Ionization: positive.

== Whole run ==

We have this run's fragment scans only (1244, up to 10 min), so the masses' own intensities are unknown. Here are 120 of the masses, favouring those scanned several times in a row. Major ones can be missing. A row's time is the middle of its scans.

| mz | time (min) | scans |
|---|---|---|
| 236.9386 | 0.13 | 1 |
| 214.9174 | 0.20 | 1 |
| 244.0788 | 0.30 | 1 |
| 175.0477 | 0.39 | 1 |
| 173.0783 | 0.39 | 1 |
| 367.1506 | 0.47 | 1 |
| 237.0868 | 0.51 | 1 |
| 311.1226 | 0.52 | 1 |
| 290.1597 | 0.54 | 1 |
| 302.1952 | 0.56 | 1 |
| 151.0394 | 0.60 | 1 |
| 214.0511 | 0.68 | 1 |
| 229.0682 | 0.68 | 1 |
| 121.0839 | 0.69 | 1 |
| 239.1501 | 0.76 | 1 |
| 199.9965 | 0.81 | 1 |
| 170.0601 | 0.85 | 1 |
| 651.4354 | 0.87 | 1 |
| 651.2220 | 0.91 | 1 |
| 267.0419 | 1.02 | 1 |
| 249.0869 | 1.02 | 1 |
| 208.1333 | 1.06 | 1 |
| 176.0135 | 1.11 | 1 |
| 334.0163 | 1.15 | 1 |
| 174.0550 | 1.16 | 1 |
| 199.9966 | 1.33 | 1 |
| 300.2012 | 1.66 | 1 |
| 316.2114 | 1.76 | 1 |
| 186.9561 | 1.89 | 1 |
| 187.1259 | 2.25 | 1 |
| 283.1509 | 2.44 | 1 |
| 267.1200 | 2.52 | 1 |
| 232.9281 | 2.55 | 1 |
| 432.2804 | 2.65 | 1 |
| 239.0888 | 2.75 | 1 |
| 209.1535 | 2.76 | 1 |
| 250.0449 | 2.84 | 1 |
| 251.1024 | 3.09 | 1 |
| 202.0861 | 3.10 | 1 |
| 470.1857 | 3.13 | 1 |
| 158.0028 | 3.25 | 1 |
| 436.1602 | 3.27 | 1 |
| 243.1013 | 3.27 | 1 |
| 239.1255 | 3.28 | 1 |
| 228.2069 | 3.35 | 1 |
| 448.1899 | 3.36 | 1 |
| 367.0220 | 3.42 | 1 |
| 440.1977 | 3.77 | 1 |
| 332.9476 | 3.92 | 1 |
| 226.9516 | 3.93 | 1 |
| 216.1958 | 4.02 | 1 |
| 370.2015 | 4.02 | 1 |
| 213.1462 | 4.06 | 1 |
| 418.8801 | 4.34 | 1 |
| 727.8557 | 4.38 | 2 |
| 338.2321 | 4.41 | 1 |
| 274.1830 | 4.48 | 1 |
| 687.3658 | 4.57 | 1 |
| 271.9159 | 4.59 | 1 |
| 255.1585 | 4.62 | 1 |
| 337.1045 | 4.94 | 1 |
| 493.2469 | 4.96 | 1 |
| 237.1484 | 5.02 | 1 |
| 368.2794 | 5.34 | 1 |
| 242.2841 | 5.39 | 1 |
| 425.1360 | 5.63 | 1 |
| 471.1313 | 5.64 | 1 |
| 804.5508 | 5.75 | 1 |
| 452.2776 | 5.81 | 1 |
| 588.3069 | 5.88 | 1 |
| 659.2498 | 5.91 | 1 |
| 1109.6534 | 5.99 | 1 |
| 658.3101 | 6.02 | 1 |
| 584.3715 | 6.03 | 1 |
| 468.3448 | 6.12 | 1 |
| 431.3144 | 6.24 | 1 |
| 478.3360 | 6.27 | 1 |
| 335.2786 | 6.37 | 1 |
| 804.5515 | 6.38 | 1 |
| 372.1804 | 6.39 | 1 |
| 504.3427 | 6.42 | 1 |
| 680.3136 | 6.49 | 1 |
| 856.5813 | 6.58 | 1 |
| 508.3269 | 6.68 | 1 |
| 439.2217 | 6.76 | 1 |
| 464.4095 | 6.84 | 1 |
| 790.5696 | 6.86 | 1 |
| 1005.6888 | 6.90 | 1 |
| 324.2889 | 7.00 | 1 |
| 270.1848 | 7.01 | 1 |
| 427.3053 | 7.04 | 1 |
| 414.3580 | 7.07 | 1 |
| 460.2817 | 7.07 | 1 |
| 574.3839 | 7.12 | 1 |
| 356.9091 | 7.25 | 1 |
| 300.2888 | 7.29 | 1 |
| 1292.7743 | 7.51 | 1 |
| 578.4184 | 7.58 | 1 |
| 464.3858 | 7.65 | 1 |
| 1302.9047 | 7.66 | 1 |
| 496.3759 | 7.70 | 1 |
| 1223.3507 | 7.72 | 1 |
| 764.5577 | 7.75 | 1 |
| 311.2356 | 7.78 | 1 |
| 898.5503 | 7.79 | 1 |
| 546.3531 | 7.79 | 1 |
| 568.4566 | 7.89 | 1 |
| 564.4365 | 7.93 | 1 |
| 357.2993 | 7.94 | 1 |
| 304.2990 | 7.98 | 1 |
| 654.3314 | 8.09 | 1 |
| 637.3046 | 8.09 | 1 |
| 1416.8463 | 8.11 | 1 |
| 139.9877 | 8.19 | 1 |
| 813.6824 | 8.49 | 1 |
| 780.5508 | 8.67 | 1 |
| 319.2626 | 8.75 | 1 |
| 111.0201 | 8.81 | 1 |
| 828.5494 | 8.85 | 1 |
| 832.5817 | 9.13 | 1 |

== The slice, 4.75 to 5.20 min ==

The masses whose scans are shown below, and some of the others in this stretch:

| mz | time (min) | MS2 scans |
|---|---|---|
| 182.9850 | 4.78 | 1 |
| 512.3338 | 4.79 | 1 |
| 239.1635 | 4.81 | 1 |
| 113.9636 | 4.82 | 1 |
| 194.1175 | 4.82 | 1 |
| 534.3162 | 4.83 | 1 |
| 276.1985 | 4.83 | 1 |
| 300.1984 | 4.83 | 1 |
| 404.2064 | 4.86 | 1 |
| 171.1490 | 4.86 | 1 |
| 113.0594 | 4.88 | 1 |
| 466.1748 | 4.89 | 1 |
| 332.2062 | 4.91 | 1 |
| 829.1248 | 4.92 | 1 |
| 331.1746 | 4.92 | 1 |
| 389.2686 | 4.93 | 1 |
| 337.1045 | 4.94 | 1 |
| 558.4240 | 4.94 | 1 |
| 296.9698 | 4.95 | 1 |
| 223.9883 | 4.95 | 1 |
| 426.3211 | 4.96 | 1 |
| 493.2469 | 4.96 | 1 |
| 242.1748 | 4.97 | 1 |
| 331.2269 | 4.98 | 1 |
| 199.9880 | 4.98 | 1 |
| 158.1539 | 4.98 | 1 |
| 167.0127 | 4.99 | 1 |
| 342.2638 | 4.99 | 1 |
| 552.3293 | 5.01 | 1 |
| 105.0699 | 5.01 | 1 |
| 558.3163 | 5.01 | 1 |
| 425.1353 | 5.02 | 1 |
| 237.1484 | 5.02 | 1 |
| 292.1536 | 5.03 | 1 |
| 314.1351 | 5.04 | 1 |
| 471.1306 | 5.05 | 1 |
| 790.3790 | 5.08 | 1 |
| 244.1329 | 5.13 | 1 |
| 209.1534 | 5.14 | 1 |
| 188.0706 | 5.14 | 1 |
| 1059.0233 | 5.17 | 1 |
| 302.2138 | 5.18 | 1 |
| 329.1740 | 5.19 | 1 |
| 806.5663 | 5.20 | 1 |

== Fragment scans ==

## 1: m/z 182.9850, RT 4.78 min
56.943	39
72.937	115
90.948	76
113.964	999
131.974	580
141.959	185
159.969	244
Reads as inorganic or metal-containing ion.

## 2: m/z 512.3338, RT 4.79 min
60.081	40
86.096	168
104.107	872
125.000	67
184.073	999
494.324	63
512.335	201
Tentatively the lipid LPC 16:0;O (C24H50NO8P, [M+H]+).
Fragment ions: 86.096: C5H12N+ | 104.107: C5H14NO+ | 125.000: C2H6O4P+ | 184.073: C5H15NO4P+ | 494.324: C24H49NO7P+ (H2O lost) | 512.335: C24H51NO8P+ (precursor)

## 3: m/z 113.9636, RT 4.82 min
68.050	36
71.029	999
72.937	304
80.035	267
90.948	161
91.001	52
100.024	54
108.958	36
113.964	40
Likely iron adduct ion: FeC2H4NO+. This scan alone may not settle the call.

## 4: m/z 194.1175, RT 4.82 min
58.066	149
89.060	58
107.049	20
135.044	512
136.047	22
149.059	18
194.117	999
[M]+ of C11H16NO2; best candidate, uncertain: (4-carboxyphenyl)methyl-trimethylazanium, C[N+](C)(C)Cc1ccc(C(=O)O)cc1.
Fragment ions: 58.066: C3H8N+ | 135.044: C8H7O2+ (C3H9N lost) | 194.117: C11H16NO2+ (precursor)
Candidates for C11H16NO2 [M]+, with the chance of each: (4-carboxyphenyl)methyl-trimethylazanium, C[N+](C)(C)Cc1ccc(C(=O)O)cc1, p=0.57 | (3-carboxyphenyl)methyl-trimethylazanium, C[N+](C)(C)Cc1cccc(C(=O)O)c1, p=0.06 | something else, p=0.37

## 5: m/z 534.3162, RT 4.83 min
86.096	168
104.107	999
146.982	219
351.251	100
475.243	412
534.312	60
Comes out with scan 2, and the two masses fit one molecule, C24H50NO8P, as [M+H]+ there and [M+Na]+ here. Tentatively the lipid LPC 16:0;O (C24H50NO8P, [M+Na]+).
Fragment ions: 86.096: C5H12N+ | 104.107: C5H14NO+ | 146.982: C2H5NaO4P+ | 351.251: C19H36NaO4+ | 475.243: C21H41NaO8P+ (C3H9N lost) | 534.312: C24H50NNaO8P+ (precursor)

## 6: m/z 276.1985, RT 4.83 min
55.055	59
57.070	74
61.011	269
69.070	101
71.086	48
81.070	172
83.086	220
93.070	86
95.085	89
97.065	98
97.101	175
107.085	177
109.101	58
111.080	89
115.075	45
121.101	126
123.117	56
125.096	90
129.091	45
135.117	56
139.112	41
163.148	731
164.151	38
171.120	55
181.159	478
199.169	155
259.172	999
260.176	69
Losses from the precursor: NH3 to 259.172. Tentative formulas, best first: C14H30NO2S+ 0.79. The first would be C14H29NO2S as [M+H]+. If C14H30NO2S+: fragment formulas: 259.172 C14H27O2S+, 199.169 C12H23O2+, 181.159 C12H21O+, 171.120 C10H19S+, 163.148 C12H19+, 139.112 C9H15O+, 135.117 C10H15+, 129.091 C7H13O2+, 125.096 C8H13O+, 123.117 C9H15+, 121.101 C9H13+, 115.075 C6H11O2+, 111.080 C7H11O+, 109.101 C8H13+, 107.085 C8H11+, 97.101 C7H13+, 97.065 C6H9O+, 95.085 C7H11+, 93.070 C7H9+, 83.086 C6H11+, 81.070 C6H9+, 71.086 C5H11+, 69.070 C5H9+, 61.011 C2H5S+, 57.070 C4H9+, 55.055 C4H7+.

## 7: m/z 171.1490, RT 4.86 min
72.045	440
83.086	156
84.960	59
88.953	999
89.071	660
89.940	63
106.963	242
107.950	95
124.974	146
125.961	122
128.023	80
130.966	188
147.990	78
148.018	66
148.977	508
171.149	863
Tentative composition C9H19N2O+. This scan alone may not settle the call. Much of the strong signal is not assigned to this ion.

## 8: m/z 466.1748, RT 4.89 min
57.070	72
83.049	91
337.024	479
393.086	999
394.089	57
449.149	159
Losses from the precursor: NH3 to 449.149. Tentative formulas, best first: C28H24N3O4+ 0.52. If C28H24N3O4+: assigned ions: 449.149 C28H21N2O4+, 393.086 C24H13N2O4+, 83.049 C5H7O+, 57.070 C4H9+.

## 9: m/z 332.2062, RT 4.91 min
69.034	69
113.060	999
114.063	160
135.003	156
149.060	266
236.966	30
Tentative composition C16H30NO6+.
Fragment ions: 69.034: C4H5O+ | 113.060: C6H9O2+ | 149.060: C9H9O2+
Candidates for C16H26O6 [M+NH4]+, with the chance of each: C=C(C)C(=O)OCCOCCCCOCCOC(=O)C(=C)C, p=0.38 | something else, p=0.62

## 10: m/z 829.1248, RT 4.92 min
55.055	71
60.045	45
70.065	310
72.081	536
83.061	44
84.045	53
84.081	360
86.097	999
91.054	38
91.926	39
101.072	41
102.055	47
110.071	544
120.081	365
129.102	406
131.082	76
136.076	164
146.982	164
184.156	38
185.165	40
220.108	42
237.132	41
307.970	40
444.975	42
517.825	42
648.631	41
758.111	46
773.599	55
Low-mass fragments fit 136.076 C8H10NO+, 131.082 C5H11N2O2+, 129.102 C6H13N2O+, 120.081 C8H10N+, 110.071 C5H8N3+, 86.097 C5H12N+, 84.081 C5H10N+, 84.045 C4H6NO+, 72.081 C4H10N+, 70.065 C4H8N+, 55.055 C4H7+.

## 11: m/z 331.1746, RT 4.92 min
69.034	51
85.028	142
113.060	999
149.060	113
Tentative composition C16H27O7+. This ion alone may not settle the call.
Fragment ions: 69.034: C4H5O+ | 85.028: C4H5O2+ | 113.060: C6H9O2+ | 149.060: C9H9O2+

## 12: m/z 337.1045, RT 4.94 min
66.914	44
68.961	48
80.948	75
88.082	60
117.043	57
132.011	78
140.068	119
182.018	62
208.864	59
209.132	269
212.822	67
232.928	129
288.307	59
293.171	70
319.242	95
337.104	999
Composition C18H18NaO5+; not identified further. This ion alone may not settle the call.

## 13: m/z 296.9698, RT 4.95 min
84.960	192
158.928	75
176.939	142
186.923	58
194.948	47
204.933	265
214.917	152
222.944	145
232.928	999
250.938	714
Reads as inorganic or metal-containing ion.

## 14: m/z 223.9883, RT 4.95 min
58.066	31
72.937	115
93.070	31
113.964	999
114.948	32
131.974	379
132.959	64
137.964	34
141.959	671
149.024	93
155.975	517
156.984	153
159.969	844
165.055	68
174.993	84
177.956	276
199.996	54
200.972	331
Reads as inorganic or metal-containing ion.

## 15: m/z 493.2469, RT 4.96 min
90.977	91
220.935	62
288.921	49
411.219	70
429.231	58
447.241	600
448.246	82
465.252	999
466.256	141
Losses from the precursor: CO to 465.252, CH2O2 to 447.241.

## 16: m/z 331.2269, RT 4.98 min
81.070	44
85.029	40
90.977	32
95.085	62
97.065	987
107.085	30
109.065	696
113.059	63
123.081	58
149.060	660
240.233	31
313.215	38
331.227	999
Formula C21H30O3, ion [M+H]+. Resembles 21-hydroxyprogesterone64-85-7 (CC12CCC(=O)C=C1CCC1C2CCC2(C)C(C(=O)CO)CCC12) but not peak for peak; possibly an isomer.
Fragment ions: 81.070: C6H9+ | 95.085: C7H11+ | 97.065: C6H9O+ | 107.085: C8H11+ | 109.065: C7H9O+ | 123.081: C8H11O+ | 313.215: C21H29O2+ (H2O lost) | 331.227: C21H31O3+ (precursor)

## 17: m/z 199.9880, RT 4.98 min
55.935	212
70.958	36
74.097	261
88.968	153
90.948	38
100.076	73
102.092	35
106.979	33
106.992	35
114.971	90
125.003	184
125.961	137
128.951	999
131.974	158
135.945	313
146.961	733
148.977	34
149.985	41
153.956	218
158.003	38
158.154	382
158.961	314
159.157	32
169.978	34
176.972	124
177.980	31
Likely iron adduct ion: FeC5H8N2O3+.

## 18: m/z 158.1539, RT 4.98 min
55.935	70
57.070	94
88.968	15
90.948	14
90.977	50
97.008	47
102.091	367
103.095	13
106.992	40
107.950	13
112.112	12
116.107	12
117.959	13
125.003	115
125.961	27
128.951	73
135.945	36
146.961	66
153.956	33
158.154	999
C9H20NO+; most likely C9H19NO as [M+H]+. No structure assigned.
Fragment ions: 57.070: C4H9+ | 102.091: C5H12NO+ (C4H8 lost) | 158.154: C9H20NO+ (precursor)
Candidates for C9H19NO [M+H]+, with the chance of each: 3-methyl-N-(2-methylpropyl)butanamide, CC(C)CNC(=O)CC(C)C, p=0.06 | N-(2-methylpropyl)pentanamide, CCCCC(=O)NCC(C)C, p=0.06 | N,N-dibutylformamide, CCCCN(C=O)CCCC, p=0.05 | something else, p=0.83

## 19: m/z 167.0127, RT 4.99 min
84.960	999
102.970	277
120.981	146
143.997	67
Reads as inorganic or metal-containing ion.

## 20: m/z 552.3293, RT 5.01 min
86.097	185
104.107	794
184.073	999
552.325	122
Tentatively the lipid LPC 18:2;O2 (C26H50NO9P, [M+H]+).
Fragment ions: 86.097: C5H12N+ | 104.107: C5H14NO+ | 184.073: C5H15NO4P+ | 552.325: C26H51NO9P+ (precursor)

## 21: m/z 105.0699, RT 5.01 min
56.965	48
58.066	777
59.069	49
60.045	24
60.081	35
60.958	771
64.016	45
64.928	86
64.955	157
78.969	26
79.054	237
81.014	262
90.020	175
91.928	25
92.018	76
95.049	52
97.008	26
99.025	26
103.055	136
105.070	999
Tentative composition C8H9+. Much of the strong signal is not assigned to this ion.

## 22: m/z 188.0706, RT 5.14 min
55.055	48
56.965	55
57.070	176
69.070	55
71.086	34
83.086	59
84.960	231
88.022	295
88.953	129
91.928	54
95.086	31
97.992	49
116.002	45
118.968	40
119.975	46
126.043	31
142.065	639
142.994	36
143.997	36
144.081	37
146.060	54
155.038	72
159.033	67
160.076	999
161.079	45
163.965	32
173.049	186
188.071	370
Tentative composition C11H10NO2+. This spectrum alone may not be enough to confirm it.
Fragment ions: 142.065: C10H8N+ (CH2O2 lost) | 146.060: C9H8NO+ (C2H2O lost) | 160.076: C10H10NO+ (CO lost) | 188.071: C11H10NO2+ (precursor)

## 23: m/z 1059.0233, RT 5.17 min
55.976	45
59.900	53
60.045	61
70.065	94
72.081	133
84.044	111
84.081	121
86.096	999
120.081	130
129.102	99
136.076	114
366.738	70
Low-mass fragments fit 136.076 C8H10NO+, 120.081 C8H10N+, 86.096 C5H12N+, 84.081 C5H10N+, 84.044 C4H6NO+, 72.081 C4H10N+, 70.065 C4H8N+, 60.045 C2H6NO+.

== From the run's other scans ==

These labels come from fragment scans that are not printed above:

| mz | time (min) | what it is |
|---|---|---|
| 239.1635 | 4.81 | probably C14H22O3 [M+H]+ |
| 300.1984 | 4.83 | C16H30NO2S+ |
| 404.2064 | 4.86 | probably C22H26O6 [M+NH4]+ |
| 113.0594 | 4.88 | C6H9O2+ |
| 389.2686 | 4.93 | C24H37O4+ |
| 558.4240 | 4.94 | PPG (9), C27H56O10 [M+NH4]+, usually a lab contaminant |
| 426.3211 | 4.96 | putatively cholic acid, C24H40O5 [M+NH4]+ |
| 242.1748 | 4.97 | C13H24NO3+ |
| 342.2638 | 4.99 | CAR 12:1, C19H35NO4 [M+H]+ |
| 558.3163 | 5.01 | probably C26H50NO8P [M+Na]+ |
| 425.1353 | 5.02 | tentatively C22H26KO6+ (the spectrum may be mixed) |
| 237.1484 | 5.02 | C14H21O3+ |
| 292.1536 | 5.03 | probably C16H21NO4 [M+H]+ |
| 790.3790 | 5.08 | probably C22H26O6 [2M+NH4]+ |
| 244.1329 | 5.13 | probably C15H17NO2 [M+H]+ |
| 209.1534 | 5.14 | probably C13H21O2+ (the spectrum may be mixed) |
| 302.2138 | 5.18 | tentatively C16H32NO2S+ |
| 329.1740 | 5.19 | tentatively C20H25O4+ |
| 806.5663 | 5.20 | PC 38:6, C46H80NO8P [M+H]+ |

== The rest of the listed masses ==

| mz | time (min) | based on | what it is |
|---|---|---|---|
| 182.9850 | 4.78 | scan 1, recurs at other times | probably an inorganic or metal-containing ion (perhaps background, or a peak's tail) |
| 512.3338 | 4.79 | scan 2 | tentatively LPC 16:0;O, C24H50NO8P [M+H]+ |
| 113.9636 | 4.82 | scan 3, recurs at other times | probably an iron adduct ion (perhaps background, or a peak's tail) |
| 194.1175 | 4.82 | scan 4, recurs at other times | tentatively (4-carboxyphenyl)methyl-trimethylazanium, C11H16NO2 [M]+, usually a lab contaminant (perhaps background, or a peak's tail) |
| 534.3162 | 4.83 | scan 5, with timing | probably [M+Na]+ of the molecule that gives 512.3338 (tentatively LPC 16:0;O) |
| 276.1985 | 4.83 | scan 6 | not assigned |
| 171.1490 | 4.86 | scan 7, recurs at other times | tentatively C9H19N2O+ (the spectrum may be mixed) (perhaps background, or a peak's tail) |
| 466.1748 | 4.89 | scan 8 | not assigned |
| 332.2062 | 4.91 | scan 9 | tentatively C16H30NO6+ |
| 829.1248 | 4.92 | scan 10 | not assigned |
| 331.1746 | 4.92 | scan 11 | tentatively C16H27O7+ |
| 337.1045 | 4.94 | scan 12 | probably C18H18NaO5+ |
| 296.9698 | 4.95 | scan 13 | probably an inorganic or metal-containing ion |
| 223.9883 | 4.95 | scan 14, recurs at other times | probably an inorganic or metal-containing ion (perhaps background, or a peak's tail) |
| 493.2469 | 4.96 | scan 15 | not assigned |
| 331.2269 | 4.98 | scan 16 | tentatively 21-hydroxyprogesterone64-85-7 or an isomer, C21H30O3 [M+H]+ |
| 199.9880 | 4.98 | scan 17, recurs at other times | probably an iron adduct ion (perhaps background, or a peak's tail) |
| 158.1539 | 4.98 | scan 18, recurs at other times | probably C9H19NO [M+H]+ (perhaps background, or a peak's tail) |
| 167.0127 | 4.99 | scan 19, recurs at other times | probably an inorganic or metal-containing ion (perhaps background, or a peak's tail) |
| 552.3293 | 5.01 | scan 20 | tentatively LPC 18:2;O2, C26H50NO9P [M+H]+ |
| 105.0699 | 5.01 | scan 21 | tentatively C8H9+ (the spectrum may be mixed) |
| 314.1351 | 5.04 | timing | probably [M+Na]+ of the molecule that gives 292.1536 (C16H21NO4) |
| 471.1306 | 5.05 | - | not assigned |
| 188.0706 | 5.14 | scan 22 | tentatively C11H10NO2+ |
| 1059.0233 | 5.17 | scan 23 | not assigned |

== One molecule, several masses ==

- At 4.79 min, 2 masses probably come from one molecule, tentatively LPC 16:0;O (C24H50NO8P): 512.3338 [M+H]+ and 534.3162 [M+Na]+.
- At 5.03 min, 2 masses probably come from one molecule, C16H21NO4: 292.1536 [M+H]+ and 314.1351 [M+Na]+.